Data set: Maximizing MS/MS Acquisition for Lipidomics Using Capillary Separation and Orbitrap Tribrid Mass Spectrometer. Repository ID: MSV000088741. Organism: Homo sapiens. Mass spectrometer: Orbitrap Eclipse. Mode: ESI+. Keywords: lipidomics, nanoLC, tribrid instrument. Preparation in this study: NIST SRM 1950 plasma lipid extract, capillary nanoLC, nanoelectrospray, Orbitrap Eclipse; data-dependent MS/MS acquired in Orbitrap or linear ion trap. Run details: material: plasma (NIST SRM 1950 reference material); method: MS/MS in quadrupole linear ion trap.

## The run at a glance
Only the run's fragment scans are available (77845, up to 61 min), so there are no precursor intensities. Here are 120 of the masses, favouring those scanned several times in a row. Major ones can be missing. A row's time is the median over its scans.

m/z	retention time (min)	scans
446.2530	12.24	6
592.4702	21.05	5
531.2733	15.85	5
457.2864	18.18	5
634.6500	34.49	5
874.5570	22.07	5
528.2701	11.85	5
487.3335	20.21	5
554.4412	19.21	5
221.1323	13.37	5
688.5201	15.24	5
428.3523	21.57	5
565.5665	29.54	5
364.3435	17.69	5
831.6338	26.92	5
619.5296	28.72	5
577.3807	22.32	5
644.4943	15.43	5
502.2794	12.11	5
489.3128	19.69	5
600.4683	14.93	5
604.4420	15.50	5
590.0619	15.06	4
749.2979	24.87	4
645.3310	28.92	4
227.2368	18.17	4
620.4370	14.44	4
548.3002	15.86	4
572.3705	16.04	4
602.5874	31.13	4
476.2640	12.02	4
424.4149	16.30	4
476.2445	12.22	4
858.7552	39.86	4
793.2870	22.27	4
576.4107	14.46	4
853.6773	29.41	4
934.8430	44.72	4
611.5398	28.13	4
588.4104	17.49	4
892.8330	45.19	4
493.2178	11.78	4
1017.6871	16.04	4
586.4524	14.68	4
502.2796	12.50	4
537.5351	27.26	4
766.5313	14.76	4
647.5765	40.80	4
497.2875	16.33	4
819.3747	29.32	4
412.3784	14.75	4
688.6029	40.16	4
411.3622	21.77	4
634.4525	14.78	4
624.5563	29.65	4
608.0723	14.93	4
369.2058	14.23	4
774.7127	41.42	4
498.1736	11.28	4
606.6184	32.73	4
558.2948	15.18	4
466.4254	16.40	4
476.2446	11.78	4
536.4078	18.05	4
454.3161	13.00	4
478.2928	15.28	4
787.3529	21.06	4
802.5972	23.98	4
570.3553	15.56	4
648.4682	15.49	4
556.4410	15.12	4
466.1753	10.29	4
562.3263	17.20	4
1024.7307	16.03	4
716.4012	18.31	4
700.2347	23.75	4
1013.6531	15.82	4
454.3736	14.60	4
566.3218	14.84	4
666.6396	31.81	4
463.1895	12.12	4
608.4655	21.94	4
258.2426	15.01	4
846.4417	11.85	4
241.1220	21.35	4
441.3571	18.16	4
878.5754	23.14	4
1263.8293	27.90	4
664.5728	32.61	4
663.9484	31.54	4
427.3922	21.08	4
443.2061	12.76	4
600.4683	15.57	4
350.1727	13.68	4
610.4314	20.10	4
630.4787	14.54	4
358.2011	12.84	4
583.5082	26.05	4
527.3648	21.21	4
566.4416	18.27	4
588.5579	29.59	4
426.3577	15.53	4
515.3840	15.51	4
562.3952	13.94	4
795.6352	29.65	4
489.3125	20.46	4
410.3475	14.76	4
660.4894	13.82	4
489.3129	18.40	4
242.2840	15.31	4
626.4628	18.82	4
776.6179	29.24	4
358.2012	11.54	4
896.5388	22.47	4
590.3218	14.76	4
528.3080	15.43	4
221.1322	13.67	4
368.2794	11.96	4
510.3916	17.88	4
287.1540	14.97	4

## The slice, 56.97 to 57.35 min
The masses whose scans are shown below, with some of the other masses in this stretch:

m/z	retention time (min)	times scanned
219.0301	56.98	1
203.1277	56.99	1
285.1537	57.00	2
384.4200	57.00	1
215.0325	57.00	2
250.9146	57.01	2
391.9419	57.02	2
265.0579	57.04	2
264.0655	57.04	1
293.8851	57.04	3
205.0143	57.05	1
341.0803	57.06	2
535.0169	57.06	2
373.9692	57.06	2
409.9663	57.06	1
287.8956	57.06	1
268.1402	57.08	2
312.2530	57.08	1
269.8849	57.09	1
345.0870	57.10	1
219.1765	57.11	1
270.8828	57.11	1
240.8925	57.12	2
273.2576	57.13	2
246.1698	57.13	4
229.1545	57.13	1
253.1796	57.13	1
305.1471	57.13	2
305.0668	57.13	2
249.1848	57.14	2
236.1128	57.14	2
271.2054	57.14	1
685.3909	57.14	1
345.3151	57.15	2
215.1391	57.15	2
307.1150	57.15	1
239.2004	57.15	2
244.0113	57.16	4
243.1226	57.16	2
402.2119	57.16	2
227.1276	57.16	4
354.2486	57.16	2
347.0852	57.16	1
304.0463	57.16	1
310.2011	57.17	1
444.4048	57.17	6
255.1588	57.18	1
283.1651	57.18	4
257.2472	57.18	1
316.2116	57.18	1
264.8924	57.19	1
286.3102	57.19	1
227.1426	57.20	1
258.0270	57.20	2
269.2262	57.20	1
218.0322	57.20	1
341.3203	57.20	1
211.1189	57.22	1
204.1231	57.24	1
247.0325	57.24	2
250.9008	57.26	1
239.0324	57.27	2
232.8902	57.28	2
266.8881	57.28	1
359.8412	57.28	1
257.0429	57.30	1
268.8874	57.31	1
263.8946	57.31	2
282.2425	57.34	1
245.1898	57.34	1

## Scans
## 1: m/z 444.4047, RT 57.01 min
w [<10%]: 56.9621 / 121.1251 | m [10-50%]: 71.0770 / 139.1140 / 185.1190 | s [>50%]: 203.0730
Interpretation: The ion is C26H54NO4+. A better scan would help confirm this.

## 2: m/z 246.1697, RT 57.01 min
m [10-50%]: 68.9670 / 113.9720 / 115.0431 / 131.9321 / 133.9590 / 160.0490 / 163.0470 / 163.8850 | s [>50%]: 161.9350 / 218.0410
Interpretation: Ion formula probably C12H24NO4+. A better scan would help confirm this. Much of the strong signal is not assigned to this ion.

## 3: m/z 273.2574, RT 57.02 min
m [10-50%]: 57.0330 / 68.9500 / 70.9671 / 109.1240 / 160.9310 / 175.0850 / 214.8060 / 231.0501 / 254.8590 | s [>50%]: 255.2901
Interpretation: Unknown.

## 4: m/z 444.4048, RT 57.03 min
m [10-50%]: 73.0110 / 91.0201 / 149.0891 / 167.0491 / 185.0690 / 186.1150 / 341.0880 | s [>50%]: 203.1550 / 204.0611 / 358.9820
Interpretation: Ion formula probably C26H54NO4+. Much of the strong signal is not assigned to this ion.

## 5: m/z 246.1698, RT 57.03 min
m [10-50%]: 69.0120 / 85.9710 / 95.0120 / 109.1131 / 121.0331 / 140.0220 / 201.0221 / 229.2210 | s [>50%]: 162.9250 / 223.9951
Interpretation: Ion formula probably C12H24NO4+. A better scan would help confirm this. Much of the strong signal is not assigned to this ion.

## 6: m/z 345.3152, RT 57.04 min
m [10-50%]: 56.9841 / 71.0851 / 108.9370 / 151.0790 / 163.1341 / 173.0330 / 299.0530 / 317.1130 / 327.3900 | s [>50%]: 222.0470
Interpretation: No confident match or formula.

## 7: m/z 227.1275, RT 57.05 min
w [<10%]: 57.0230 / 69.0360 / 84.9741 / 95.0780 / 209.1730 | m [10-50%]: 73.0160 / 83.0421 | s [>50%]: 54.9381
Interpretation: The ion is C12H19O4+. A better scan would help confirm this. Much of the strong signal is not assigned to this ion.

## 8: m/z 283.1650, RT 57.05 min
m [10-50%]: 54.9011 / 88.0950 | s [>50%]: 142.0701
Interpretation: Ion formula probably C14H23N2O4+. A better scan would help confirm this. Much of the strong signal is not assigned to this ion.

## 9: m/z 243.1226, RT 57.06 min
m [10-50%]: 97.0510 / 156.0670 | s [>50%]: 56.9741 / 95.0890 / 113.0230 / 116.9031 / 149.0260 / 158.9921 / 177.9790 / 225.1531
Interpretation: Unknown.

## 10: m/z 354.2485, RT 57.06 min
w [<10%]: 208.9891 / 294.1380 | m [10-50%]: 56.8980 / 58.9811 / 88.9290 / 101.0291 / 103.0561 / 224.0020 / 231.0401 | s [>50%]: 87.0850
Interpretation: Unknown.

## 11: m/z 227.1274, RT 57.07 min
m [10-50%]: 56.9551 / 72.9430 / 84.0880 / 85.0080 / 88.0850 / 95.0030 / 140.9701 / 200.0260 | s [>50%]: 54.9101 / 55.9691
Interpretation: Ion formula probably C12H19O4+. A better scan would help confirm this. Much of the strong signal is not assigned to this ion.

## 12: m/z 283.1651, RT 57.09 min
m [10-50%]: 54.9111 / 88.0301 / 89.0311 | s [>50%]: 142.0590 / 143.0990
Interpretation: Ion formula probably C14H23N2O4+. A better scan would help confirm this. Much of the strong signal is not assigned to this ion.

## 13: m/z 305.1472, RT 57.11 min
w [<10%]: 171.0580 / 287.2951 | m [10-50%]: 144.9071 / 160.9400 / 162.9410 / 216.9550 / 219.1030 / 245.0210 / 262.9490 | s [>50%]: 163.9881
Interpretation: Ion formula probably C14H22N2NaO4+. This ion alone may not settle the call. Much of the strong signal is not assigned to this ion.

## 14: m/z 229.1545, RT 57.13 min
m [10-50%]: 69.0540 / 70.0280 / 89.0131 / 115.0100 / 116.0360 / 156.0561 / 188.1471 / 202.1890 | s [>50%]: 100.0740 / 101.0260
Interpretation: Ion formula probably C11H21N2O3+. A better scan would help confirm this.

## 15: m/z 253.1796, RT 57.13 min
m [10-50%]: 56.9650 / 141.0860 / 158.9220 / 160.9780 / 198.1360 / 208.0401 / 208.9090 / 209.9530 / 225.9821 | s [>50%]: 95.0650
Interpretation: Ion formula probably C15H25O3+. This ion alone may not settle the call. Much of the strong signal is not assigned to this ion.

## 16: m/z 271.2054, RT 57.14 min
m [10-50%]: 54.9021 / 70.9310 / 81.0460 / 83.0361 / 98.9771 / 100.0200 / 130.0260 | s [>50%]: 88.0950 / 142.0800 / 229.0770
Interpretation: Not annotated.

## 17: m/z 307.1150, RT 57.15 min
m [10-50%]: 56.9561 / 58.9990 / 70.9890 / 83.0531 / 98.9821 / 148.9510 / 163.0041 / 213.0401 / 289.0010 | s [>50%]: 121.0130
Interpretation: Ion formula probably C14H20NaO6+.

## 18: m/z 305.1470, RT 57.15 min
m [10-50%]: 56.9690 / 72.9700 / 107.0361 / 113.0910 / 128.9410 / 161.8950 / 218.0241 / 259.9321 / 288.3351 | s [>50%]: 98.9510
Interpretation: Ion formula probably C14H22N2NaO4+. This ion alone may not settle the call. Much of the strong signal is not assigned to this ion.

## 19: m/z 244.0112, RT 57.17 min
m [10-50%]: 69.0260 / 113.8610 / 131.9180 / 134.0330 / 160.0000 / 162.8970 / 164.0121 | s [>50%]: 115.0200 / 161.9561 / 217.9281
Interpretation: No annotation.

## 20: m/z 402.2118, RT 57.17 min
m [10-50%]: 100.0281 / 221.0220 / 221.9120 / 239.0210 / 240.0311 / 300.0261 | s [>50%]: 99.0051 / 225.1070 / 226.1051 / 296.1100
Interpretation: Reads as siloxane background ion. A better scan would help confirm this.

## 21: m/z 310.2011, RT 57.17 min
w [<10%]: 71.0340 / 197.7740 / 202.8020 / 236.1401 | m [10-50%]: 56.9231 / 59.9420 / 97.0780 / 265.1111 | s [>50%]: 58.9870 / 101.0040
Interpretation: Ion formula probably C17H28NO4+. Much of the strong signal is not assigned to this ion.

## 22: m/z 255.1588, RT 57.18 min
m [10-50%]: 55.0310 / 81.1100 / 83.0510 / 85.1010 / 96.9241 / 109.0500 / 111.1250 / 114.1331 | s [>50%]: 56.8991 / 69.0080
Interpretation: Unknown.

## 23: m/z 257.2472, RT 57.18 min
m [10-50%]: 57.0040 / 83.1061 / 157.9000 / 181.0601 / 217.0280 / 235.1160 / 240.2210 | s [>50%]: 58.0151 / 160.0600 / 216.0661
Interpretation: Losses from the precursor: NH3 to 240.2210.

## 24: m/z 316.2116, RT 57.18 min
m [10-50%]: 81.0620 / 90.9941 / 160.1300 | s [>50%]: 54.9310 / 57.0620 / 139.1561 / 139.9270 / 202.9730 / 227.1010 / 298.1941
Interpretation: No annotation.

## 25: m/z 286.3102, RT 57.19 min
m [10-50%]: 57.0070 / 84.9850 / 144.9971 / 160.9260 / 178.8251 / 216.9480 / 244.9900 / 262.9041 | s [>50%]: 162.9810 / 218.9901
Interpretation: Ion formula probably C18H40NO+. Much of the strong signal is not assigned to this ion.

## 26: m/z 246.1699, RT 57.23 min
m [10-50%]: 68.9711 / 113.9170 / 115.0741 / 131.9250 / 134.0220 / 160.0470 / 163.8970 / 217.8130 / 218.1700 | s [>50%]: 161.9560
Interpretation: Ion formula probably C12H24NO4+. Much of the strong signal is not assigned to this ion.

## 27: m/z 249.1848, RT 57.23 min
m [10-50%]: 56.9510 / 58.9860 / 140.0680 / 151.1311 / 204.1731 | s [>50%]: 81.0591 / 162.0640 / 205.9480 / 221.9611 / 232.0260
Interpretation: Ion formula probably C16H25O2+. Much of the strong signal is not assigned to this ion.

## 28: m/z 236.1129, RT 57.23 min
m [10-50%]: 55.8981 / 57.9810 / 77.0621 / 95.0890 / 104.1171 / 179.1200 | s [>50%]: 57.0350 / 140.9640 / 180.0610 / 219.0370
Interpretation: No confident match or formula.

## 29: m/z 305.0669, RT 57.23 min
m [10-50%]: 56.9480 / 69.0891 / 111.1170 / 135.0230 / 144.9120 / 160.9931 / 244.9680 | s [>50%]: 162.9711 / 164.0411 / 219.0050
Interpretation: Not annotated.

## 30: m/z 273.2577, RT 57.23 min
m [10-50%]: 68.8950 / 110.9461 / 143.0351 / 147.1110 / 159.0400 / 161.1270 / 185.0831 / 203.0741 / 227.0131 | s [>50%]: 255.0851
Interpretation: No confident match or formula.

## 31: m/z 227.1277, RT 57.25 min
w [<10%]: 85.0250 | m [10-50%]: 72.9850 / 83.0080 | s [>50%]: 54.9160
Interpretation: The ion is C12H19O4+. A better scan would help confirm this. Much of the strong signal is not assigned to this ion.

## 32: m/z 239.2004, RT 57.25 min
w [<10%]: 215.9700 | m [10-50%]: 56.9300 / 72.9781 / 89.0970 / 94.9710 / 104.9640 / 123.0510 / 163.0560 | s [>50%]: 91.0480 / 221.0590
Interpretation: Ion formula probably C15H27O2+. Much of the strong signal is not assigned to this ion.

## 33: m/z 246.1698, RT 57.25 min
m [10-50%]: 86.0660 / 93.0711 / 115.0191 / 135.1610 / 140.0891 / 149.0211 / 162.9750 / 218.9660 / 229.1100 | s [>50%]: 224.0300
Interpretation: Ion formula probably C12H24NO4+. Much of the strong signal is not assigned to this ion.

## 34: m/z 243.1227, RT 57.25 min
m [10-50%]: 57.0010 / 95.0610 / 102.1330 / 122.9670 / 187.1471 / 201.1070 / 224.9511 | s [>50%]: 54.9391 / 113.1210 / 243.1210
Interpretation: Ion formula probably C12H19O5+. This ion alone may not settle the call. Much of the strong signal is not assigned to this ion.

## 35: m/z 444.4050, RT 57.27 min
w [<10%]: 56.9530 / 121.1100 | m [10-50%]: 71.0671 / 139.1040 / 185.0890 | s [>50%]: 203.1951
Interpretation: The ion is C26H54NO4+. A better scan would help confirm this. Much of the strong signal is not assigned to this ion.

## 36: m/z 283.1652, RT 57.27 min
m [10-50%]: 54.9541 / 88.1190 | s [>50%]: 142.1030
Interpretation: Ion formula probably C14H23N2O4+. A better scan would help confirm this. Much of the strong signal is not assigned to this ion.

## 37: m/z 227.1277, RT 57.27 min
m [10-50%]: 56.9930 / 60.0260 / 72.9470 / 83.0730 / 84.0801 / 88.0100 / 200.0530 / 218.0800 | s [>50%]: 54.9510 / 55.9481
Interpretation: No confident match or formula.

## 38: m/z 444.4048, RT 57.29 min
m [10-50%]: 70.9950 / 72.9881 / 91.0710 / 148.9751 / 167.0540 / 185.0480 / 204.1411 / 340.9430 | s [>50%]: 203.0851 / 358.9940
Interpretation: Ion formula probably C26H54NO4+. A better scan would help confirm this. Much of the strong signal is not assigned to this ion.

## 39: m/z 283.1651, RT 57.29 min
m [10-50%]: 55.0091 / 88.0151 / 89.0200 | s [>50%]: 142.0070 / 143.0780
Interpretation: Ion formula probably C14H23N2O4+. A better scan would help confirm this. Much of the strong signal is not assigned to this ion.

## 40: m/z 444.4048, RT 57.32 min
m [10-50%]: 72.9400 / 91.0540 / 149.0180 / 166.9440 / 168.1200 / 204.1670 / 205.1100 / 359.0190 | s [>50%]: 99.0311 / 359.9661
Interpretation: Ion formula probably C26H54NO4+. Much of the strong signal is not assigned to this ion.

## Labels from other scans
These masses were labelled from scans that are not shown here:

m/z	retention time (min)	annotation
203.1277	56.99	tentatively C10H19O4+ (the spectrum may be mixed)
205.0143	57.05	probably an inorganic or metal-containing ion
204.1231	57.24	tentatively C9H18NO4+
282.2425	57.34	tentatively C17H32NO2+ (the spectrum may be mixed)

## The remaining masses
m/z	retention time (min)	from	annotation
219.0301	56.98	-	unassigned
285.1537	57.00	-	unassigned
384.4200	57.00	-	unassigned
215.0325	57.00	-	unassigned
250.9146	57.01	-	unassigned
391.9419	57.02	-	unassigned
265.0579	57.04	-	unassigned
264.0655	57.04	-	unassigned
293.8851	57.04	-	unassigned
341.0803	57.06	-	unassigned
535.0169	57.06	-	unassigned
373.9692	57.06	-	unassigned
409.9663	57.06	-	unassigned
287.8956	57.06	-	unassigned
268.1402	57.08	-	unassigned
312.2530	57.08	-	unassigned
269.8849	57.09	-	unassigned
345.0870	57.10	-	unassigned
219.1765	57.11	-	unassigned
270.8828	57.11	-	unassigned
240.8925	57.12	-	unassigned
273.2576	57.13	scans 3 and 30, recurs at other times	unassigned (perhaps background, or a peak's tail)
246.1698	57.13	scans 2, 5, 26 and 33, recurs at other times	tentatively C12H24NO4+ (the spectrum may be mixed) (perhaps background, or a peak's tail)
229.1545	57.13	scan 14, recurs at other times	tentatively C11H21N2O3+ (perhaps background, or a peak's tail)
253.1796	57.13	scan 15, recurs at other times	tentatively C15H25O3+ (the spectrum may be mixed) (perhaps background, or a peak's tail)
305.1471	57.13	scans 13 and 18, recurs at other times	tentatively C14H22N2NaO4+ (the spectrum may be mixed) (perhaps background, or a peak's tail)
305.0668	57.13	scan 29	unassigned
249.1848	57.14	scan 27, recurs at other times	tentatively C16H25O2+ (the spectrum may be mixed) (perhaps background, or a peak's tail)
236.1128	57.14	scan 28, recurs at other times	unassigned (perhaps background, or a peak's tail)
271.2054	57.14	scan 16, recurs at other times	unassigned (perhaps background, or a peak's tail)
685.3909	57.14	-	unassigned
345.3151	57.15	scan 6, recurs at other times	unassigned (perhaps background, or a peak's tail)
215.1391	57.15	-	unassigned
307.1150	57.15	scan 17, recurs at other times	tentatively C14H20NaO6+ (perhaps background, or a peak's tail)
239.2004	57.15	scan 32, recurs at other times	tentatively C15H27O2+ (the spectrum may be mixed) (perhaps background, or a peak's tail)
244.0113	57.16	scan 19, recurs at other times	unassigned (perhaps background, or a peak's tail)
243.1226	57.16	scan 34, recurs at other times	tentatively C12H19O5+ (the spectrum may be mixed) (perhaps background, or a peak's tail)
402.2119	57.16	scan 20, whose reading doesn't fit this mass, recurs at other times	unassigned (perhaps background, or a peak's tail)
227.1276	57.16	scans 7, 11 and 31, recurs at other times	probably C12H19O4+ (the spectrum may be mixed) (perhaps background, or a peak's tail)
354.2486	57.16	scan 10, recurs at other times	unassigned (perhaps background, or a peak's tail)
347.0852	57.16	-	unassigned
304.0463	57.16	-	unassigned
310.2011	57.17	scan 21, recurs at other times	tentatively C17H28NO4+ (the spectrum may be mixed) (perhaps background, or a peak's tail)
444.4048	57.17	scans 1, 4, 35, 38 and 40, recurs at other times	probably C26H54NO4+ (perhaps background, or a peak's tail)
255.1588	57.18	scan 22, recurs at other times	unassigned (perhaps background, or a peak's tail)
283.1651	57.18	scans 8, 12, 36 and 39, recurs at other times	tentatively C14H23N2O4+ (the spectrum may be mixed) (perhaps background, or a peak's tail)
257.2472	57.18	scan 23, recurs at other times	unassigned (perhaps background, or a peak's tail)
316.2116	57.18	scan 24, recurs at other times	unassigned (perhaps background, or a peak's tail)
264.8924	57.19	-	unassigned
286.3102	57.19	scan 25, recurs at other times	tentatively C18H40NO+ (the spectrum may be mixed) (perhaps background, or a peak's tail)
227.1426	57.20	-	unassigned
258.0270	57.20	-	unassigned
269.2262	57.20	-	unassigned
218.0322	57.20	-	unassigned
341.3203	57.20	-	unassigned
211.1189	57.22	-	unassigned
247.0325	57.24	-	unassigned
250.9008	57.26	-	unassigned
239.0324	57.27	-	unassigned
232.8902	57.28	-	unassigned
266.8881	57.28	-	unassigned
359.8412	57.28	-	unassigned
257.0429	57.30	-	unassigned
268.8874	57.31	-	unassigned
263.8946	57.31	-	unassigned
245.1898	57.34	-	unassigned